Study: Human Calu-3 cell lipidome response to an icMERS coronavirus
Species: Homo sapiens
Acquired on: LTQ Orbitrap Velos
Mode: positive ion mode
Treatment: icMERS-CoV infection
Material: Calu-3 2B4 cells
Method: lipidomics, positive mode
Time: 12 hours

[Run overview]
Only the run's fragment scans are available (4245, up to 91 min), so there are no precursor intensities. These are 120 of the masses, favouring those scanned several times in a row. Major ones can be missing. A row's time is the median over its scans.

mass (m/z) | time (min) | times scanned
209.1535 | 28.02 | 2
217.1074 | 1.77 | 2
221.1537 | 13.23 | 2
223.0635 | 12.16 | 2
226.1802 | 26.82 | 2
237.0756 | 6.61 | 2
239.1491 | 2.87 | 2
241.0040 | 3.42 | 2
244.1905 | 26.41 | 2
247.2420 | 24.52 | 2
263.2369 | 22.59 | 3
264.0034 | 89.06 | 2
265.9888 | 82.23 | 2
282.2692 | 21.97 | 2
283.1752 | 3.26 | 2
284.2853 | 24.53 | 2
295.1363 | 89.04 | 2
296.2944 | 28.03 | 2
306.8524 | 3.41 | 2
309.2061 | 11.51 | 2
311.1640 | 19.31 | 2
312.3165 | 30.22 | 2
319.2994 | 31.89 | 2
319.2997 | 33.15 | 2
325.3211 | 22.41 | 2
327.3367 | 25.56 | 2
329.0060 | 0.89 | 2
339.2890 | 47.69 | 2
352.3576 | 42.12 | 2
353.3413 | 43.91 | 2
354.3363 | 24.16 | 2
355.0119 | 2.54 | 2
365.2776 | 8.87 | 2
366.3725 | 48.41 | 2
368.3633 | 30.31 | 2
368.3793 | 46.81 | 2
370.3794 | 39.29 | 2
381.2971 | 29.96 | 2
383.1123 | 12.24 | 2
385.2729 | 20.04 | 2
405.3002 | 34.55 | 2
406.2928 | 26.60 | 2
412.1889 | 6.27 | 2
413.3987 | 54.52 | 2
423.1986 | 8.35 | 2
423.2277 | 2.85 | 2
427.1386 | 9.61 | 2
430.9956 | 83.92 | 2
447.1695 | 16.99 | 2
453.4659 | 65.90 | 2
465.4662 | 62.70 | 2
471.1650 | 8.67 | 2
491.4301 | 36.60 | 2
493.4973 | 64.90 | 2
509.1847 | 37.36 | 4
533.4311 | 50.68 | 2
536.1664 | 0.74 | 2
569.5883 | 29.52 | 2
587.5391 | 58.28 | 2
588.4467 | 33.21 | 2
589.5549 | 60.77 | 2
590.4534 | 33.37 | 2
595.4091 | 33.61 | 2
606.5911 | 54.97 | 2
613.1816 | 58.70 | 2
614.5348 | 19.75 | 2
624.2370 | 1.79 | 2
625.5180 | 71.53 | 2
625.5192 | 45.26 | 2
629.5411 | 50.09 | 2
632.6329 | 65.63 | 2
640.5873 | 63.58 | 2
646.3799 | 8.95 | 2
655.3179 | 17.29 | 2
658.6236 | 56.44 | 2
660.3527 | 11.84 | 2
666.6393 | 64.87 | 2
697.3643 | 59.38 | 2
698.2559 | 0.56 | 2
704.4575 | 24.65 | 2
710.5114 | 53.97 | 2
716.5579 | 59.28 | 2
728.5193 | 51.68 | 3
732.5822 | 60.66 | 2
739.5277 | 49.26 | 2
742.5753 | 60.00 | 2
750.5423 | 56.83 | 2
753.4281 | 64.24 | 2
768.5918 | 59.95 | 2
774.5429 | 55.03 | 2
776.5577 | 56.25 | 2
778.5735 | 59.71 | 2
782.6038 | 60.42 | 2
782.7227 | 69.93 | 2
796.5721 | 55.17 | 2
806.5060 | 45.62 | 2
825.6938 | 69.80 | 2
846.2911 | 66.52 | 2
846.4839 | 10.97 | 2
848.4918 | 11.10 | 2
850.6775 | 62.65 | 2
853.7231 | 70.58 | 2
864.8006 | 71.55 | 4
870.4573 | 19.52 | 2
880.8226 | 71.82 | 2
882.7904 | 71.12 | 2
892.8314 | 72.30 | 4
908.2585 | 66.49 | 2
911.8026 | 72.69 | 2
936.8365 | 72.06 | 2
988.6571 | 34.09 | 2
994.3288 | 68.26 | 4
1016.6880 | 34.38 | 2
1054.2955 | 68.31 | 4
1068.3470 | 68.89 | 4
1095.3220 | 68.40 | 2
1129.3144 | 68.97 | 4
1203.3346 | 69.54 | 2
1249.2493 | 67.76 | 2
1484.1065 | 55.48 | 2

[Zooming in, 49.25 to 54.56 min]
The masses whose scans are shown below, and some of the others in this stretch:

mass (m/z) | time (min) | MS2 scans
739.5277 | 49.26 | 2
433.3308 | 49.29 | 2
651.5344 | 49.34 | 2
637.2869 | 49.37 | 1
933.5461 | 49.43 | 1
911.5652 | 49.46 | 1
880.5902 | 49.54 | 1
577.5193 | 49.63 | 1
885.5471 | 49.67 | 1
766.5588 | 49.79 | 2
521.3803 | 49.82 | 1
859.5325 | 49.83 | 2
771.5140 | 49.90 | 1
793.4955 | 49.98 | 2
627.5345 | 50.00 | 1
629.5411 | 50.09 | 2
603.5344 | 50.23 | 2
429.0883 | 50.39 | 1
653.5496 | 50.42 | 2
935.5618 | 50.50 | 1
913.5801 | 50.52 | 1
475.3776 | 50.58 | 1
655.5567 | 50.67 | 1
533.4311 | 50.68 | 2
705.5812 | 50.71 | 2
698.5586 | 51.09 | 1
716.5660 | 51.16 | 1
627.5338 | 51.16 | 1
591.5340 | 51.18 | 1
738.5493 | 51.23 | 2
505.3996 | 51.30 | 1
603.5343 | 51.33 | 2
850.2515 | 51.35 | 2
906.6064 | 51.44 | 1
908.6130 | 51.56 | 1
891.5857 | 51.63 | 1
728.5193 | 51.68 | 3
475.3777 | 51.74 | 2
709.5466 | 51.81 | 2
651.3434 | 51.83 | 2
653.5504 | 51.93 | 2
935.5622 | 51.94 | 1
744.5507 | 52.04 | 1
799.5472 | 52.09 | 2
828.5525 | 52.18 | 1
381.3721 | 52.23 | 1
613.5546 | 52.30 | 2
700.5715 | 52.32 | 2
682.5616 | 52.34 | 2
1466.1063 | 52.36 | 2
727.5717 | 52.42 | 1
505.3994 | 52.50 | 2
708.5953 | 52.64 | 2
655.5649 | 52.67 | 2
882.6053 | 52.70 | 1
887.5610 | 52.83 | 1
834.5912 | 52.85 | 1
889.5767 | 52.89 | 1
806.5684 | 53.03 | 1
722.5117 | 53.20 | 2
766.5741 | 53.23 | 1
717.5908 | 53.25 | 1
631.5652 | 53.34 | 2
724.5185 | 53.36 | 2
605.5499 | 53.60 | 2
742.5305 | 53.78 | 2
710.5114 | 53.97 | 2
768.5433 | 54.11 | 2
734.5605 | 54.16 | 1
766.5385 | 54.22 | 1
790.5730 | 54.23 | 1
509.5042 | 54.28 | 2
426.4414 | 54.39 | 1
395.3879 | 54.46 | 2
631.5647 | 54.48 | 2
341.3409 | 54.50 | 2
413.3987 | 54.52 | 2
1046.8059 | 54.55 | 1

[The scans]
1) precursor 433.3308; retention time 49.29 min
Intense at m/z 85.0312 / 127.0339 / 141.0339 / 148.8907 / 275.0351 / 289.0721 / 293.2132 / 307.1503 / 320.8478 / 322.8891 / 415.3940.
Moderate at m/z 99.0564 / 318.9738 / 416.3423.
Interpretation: Ion formula probably C27H45O4+. Much of the strong signal is not assigned to this ion.

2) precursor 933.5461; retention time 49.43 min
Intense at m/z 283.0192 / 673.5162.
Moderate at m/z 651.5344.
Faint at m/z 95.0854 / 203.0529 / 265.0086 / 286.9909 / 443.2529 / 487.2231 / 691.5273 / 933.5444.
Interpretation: Lipid PI 40:6 (C49H83O13P, [M+Na]+); chains and positions are not fixed.
Peaks: m/z 933.5444 precursor | m/z 283.0192 C6H13NaO9P+

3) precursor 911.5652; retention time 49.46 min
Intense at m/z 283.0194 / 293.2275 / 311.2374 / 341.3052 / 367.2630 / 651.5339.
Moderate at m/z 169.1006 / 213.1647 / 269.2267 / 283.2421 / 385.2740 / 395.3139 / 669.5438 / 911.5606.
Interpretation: Appears at about the same time as scan 2, and the two masses fit one molecule, C49H83O13P, as [M+Na]+ there and [M+H]+ here. The ion is then C49H84O13P+.
Peaks: m/z 911.5606 precursor | m/z 385.2740 C25H37O3+ | m/z 367.2630 C25H35O2+ | m/z 341.3052 C21H41O3+ | m/z 311.2374 C22H31O+ | m/z 293.2275 C22H29+ | m/z 283.2421 C21H31+ | m/z 269.2267 C20H29+ | m/z 213.1647 C16H21+ | m/z 169.1006 C13H13+

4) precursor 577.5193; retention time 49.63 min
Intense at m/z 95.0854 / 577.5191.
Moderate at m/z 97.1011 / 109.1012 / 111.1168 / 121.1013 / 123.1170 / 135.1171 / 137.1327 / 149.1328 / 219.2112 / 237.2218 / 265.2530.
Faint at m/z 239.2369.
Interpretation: Composition C37H69O4+; not identified further. Class: Glycerolipids.
Peaks: m/z 577.5191 precursor | m/z 265.2530 C18H33O+ | m/z 239.2369 C16H31O+ | m/z 237.2218 C16H29O+ | m/z 219.2112 C16H27+ | m/z 149.1328 C11H17+ | m/z 137.1327 C10H17+ | m/z 135.1171 C10H15+ | m/z 123.1170 C9H15+ | m/z 121.1013 C9H13+ | m/z 111.1168 C8H15+ | m/z 109.1012 C8H13+ | m/z 97.1011 C7H13+ | m/z 95.0854 C7H11+

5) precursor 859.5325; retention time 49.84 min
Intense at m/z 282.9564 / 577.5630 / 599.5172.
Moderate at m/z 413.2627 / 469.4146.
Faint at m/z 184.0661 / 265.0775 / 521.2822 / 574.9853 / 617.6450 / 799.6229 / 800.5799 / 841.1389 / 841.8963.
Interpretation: Ion formula probably C43H81NaO13P+. A better scan would help confirm this.

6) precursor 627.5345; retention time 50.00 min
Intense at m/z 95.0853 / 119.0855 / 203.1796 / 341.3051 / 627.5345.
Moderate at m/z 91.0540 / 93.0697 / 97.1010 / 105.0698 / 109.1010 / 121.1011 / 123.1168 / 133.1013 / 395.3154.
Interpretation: Composition C41H71O4+; not identified further. Class: Glycerolipids.
Peaks: m/z 627.5345 precursor | m/z 395.3154 C24H43O4+ | m/z 341.3051 C21H41O3+ | m/z 203.1796 C15H23+ | m/z 133.1013 C10H13+ | m/z 123.1168 C9H15+ | m/z 121.1011 C9H13+ | m/z 119.0855 C9H11+ | m/z 109.1010 C8H13+ | m/z 105.0698 C8H9+ | m/z 97.1010 C7H13+ | m/z 95.0853 C7H11+ | m/z 93.0697 C7H9+ | m/z 91.0540 C7H7+

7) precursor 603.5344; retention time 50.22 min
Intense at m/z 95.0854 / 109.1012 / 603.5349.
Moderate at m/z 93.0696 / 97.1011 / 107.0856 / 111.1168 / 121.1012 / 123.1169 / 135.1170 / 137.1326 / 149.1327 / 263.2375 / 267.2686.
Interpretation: Ion C39H71O4+, likely [M+H-H2O]+ of C39H72O5; structure open. Class: Glycerolipids.
Peaks: m/z 603.5349 precursor | m/z 267.2686 C18H35O+ | m/z 263.2375 C18H31O+ | m/z 149.1327 C11H17+ | m/z 137.1326 C10H17+ | m/z 135.1170 C10H15+ | m/z 123.1169 C9H15+ | m/z 121.1012 C9H13+ | m/z 111.1168 C8H15+ | m/z 109.1012 C8H13+ | m/z 107.0856 C8H11+ | m/z 97.1011 C7H13+ | m/z 95.0854 C7H11+ | m/z 93.0696 C7H9+

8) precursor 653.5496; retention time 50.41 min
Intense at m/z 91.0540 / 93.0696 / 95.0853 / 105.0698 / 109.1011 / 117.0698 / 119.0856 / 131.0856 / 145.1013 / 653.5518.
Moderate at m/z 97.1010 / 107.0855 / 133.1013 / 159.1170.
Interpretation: Composition C43H73O4+; not identified further. Class: Glycerolipids.
Peaks: m/z 653.5518 precursor | m/z 159.1170 C12H15+ | m/z 145.1013 C11H13+ | m/z 133.1013 C10H13+ | m/z 131.0856 C10H11+ | m/z 119.0856 C9H11+ | m/z 117.0698 C9H9+ | m/z 109.1011 C8H13+ | m/z 107.0855 C8H11+ | m/z 105.0698 C8H9+ | m/z 97.1010 C7H13+ | m/z 95.0853 C7H11+ | m/z 93.0696 C7H9+ | m/z 91.0540 C7H7+

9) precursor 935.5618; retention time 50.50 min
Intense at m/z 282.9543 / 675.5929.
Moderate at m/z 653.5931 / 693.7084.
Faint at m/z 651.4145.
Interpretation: Likely the lipid PI 40:5 (C49H85O13P, [M+Na]+). A better scan would help confirm this.

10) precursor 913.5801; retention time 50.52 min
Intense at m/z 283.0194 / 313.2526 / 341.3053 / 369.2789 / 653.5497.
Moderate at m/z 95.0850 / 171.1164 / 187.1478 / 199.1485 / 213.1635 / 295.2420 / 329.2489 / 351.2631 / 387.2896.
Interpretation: Appears at about the same time as scan 9, and the two masses fit one molecule, C49H85O13P, as [M+Na]+ there and [M+H]+ here. The ion is then C49H86O13P+.
Peaks: m/z 387.2896 C25H39O3+ | m/z 369.2789 C25H37O2+ | m/z 341.3053 C21H41O3+ | m/z 329.2489 C22H33O2+ | m/z 313.2526 C22H33O+ | m/z 295.2420 C22H31+ | m/z 213.1635 C16H21+ | m/z 199.1485 C15H19+ | m/z 187.1478 C14H19+ | m/z 171.1164 C13H15+ | m/z 95.0850 C7H11+

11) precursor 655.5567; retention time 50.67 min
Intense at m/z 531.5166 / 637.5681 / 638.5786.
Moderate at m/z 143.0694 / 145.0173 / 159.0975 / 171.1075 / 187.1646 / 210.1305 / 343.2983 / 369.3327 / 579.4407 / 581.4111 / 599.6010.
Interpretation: Ion formula probably C43H73O4+. The selected precursor is its M+2 isotope peak.

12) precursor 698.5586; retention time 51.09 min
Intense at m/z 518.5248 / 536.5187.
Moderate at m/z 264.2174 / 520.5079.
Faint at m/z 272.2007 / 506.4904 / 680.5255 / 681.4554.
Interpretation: Ion formula probably C40H76NO8+. A better scan would help confirm this.

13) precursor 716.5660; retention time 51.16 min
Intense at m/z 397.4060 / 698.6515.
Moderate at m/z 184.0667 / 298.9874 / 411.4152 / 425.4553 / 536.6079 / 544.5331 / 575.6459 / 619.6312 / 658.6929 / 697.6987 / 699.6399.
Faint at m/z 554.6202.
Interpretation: Ion formula probably C40H78NO9+. A better scan would help confirm this. Much of the strong signal is not assigned to this ion.

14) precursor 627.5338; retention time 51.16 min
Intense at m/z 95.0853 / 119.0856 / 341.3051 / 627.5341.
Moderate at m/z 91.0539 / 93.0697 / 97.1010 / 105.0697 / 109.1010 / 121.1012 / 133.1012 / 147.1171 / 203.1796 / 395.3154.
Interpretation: Ion formula probably C41H71O4+.
Peaks: m/z 627.5341 precursor | m/z 395.3154 C24H43O4+ | m/z 341.3051 C21H41O3+ | m/z 203.1796 C15H23+ | m/z 147.1171 C11H15+ | m/z 133.1012 C10H13+ | m/z 121.1012 C9H13+ | m/z 119.0856 C9H11+ | m/z 109.1010 C8H13+ | m/z 105.0697 C8H9+ | m/z 97.1010 C7H13+ | m/z 95.0853 C7H11+ | m/z 93.0697 C7H9+ | m/z 91.0539 C7H7+

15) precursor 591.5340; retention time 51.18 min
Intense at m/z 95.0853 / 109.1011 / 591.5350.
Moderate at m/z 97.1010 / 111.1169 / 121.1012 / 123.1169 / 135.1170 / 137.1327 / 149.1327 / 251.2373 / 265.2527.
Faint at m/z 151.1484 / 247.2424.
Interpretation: Composition C38H71O4+; not identified further. Class: Glycerolipids.
Peaks: m/z 591.5350 precursor | m/z 265.2527 C18H33O+ | m/z 251.2373 C17H31O+ | m/z 247.2424 C18H31+ | m/z 151.1484 C11H19+ | m/z 149.1327 C11H17+ | m/z 137.1327 C10H17+ | m/z 135.1170 C10H15+ | m/z 123.1169 C9H15+ | m/z 121.1012 C9H13+ | m/z 111.1169 C8H15+ | m/z 109.1011 C8H13+ | m/z 97.1010 C7H13+ | m/z 95.0853 C7H11+

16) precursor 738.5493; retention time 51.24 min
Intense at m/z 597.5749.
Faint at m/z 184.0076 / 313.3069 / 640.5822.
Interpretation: Ion formula probably C40H77NNaO9+. Another ion of the same compound would help confirm this.

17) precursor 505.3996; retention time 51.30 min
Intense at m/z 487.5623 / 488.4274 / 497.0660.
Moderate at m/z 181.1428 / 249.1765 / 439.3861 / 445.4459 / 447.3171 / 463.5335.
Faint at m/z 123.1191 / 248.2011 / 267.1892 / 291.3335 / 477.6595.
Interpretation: Composition C30H53N2O4+; not identified further. A better scan would help confirm this.

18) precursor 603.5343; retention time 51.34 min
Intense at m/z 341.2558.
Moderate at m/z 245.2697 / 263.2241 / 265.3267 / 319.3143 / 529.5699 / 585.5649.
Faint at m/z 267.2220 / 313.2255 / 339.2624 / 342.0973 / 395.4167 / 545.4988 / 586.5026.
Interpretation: Composition C39H71O4+; not identified further. A better scan would help confirm this. Much of the strong signal is not assigned to this ion.

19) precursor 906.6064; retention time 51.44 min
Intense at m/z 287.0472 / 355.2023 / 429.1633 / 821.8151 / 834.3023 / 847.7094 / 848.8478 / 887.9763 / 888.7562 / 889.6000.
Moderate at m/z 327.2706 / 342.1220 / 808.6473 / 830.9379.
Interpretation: Ion formula probably C47H89NO13P+. A better scan would help confirm this.

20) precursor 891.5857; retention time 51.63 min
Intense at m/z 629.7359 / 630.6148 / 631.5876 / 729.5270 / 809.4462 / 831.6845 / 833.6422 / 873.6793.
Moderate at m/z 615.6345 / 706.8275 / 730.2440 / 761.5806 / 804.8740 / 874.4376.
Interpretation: Ion formula probably C47H86O13P+. The selected precursor is its M+2 isotope peak.

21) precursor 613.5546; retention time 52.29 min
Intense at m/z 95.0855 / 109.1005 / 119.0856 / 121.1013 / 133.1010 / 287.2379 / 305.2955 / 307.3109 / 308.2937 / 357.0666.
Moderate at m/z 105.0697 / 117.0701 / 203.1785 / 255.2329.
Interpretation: Ion formula probably C41H73O3+.

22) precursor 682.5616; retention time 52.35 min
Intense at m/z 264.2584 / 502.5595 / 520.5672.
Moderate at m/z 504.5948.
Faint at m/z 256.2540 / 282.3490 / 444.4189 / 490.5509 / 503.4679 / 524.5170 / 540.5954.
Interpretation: Likely inorganic or metal-containing ion.

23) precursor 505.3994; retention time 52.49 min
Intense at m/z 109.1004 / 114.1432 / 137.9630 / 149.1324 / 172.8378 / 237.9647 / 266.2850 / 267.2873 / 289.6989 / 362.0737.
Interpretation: Ion formula probably C30H53N2O4+.

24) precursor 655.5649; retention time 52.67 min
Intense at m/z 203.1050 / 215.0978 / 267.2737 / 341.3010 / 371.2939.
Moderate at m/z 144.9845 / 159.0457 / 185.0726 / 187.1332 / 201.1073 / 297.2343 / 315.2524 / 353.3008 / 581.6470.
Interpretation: Composition C43H75O4+; not identified further. A better scan would help confirm this.

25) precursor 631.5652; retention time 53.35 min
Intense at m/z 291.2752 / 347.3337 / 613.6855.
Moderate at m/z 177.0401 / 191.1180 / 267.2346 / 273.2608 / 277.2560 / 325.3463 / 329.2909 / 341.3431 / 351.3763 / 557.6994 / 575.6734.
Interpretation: Ion formula probably C41H75O4+.

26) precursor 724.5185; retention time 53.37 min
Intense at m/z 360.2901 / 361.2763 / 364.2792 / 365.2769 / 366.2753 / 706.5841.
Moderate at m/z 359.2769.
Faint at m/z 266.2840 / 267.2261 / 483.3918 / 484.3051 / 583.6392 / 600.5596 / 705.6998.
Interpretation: Ion formula probably C41H73NO7P+. The selected precursor is its M+2 isotope peak.

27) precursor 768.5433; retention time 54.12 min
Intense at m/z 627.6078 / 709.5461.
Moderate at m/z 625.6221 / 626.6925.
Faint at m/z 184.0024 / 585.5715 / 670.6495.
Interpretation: Composition C43H77NO8P+; not identified further. The selected precursor is its M+2 isotope peak.

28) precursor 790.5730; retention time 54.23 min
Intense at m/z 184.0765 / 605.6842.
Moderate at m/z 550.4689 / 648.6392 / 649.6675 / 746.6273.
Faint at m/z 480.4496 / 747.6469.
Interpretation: Ion formula probably C46H81NO7P+. Much of the strong signal is not assigned to this ion.

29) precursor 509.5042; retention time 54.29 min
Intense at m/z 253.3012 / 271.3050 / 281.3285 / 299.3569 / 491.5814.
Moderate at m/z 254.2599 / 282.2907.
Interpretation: Composition C32H65N2O2+; not identified further. A better scan would help confirm this.

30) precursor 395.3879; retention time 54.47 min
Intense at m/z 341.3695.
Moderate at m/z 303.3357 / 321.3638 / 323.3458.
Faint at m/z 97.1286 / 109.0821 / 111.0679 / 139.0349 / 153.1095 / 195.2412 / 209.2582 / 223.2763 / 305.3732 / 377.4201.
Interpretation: Ion formula probably C26H51O2+. A better scan would help confirm this. Much of the strong signal is not assigned to this ion.

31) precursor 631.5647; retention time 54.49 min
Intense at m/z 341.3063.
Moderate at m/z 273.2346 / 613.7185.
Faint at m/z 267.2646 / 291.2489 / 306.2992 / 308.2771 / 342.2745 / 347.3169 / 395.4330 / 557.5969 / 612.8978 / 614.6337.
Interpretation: Ion C41H75O4+, likely [M+H-H2O]+ of C41H76O5; structure open. Class: Glycerolipids. A better scan would help confirm this.
Peaks: m/z 341.3063 C21H41O3+

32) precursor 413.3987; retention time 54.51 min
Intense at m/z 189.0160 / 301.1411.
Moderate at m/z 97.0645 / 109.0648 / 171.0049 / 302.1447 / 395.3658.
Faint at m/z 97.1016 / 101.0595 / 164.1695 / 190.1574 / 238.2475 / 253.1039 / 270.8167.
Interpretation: Ion formula probably C26H53O3+. A better scan would help confirm this.

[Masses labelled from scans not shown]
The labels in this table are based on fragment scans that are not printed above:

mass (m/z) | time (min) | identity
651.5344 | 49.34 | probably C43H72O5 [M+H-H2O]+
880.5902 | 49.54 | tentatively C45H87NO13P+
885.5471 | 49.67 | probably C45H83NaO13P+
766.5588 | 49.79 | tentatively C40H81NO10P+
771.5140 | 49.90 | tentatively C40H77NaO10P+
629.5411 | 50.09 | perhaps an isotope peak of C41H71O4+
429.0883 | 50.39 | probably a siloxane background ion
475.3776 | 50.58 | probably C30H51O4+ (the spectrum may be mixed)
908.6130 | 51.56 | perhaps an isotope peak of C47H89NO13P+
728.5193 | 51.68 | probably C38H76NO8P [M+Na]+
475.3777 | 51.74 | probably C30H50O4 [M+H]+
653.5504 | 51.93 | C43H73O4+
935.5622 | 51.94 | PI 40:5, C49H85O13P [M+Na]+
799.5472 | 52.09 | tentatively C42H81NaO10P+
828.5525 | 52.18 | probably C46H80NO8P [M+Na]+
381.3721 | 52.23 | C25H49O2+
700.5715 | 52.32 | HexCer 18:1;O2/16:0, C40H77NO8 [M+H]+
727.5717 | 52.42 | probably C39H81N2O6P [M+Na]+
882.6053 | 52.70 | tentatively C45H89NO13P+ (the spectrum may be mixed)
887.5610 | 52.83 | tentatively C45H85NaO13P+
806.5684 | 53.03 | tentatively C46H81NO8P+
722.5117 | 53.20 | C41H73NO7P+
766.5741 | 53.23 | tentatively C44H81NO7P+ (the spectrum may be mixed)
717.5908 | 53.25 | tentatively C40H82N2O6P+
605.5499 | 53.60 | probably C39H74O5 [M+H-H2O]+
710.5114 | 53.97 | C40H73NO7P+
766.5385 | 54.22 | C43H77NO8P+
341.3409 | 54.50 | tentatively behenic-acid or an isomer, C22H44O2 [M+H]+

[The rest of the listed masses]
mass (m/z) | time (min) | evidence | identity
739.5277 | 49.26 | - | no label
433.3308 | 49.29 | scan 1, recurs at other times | tentatively C27H45O4+ (the spectrum may be mixed) (perhaps background, or a peak's tail)
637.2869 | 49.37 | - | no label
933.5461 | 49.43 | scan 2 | PI 40:6, C49H83O13P [M+Na]+
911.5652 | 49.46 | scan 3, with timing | probably [M+H]+ of the molecule that gives 933.5461 (PI 40:6)
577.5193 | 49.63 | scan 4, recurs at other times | C37H69O4+ (perhaps background, or a peak's tail)
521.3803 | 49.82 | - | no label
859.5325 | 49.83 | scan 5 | tentatively C43H81NaO13P+
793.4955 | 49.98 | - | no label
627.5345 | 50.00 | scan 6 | C41H71O4+
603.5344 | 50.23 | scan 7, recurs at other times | probably C39H72O5 [M+H-H2O]+ (perhaps background, or a peak's tail)
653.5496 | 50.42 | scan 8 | C43H73O4+
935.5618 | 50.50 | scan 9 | likely PI 40:5, C49H85O13P [M+Na]+
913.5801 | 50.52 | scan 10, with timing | probably [M+H]+ of the molecule that gives 935.5618 (likely PI 40:5)
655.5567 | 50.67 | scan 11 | perhaps an isotope peak of C43H73O4+
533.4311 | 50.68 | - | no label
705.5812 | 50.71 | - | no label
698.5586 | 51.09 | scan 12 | tentatively C40H76NO8+
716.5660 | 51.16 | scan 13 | tentatively C40H78NO9+ (the spectrum may be mixed)
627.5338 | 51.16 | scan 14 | tentatively C41H71O4+
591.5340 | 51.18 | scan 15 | C38H71O4+
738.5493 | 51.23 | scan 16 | tentatively C40H77NNaO9+
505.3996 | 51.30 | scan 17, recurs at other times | probably C30H53N2O4+ (perhaps background, or a peak's tail)
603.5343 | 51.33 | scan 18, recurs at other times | probably C39H71O4+ (the spectrum may be mixed) (perhaps background, or a peak's tail)
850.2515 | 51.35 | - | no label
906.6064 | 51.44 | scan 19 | tentatively C47H89NO13P+
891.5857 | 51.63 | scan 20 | perhaps an isotope peak of C47H86O13P+
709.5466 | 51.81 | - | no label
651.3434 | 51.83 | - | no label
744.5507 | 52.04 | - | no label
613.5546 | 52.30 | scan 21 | tentatively C41H73O3+
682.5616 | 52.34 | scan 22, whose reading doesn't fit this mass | no label
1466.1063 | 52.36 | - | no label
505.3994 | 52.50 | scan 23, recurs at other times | tentatively C30H53N2O4+ (perhaps background, or a peak's tail)
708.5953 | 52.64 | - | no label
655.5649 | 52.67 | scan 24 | probably C43H75O4+
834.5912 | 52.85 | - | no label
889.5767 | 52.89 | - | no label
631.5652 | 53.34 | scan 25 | tentatively C41H75O4+
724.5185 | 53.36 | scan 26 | perhaps an isotope peak of C41H73NO7P+
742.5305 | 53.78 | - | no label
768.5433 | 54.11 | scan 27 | perhaps an isotope peak of C43H77NO8P+
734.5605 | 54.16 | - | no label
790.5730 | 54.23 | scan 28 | tentatively C46H81NO7P+ (the spectrum may be mixed)
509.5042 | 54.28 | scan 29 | probably C32H65N2O2+
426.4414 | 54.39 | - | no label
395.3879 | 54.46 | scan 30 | tentatively C26H51O2+ (the spectrum may be mixed)
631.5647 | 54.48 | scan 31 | probably C41H76O5 [M+H-H2O]+
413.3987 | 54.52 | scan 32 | tentatively C26H53O3+
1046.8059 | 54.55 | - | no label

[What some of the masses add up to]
- At 49.43 min, 2 masses probably come from one molecule, PI 40:6 (C49H83O13P): 933.5461 [M+Na]+ and 911.5652 [M+H]+.
- At 50.50 min, 2 masses probably come from one molecule, likely PI 40:5 (C49H85O13P): 935.5618 [M+Na]+ and 913.5801 [M+H]+.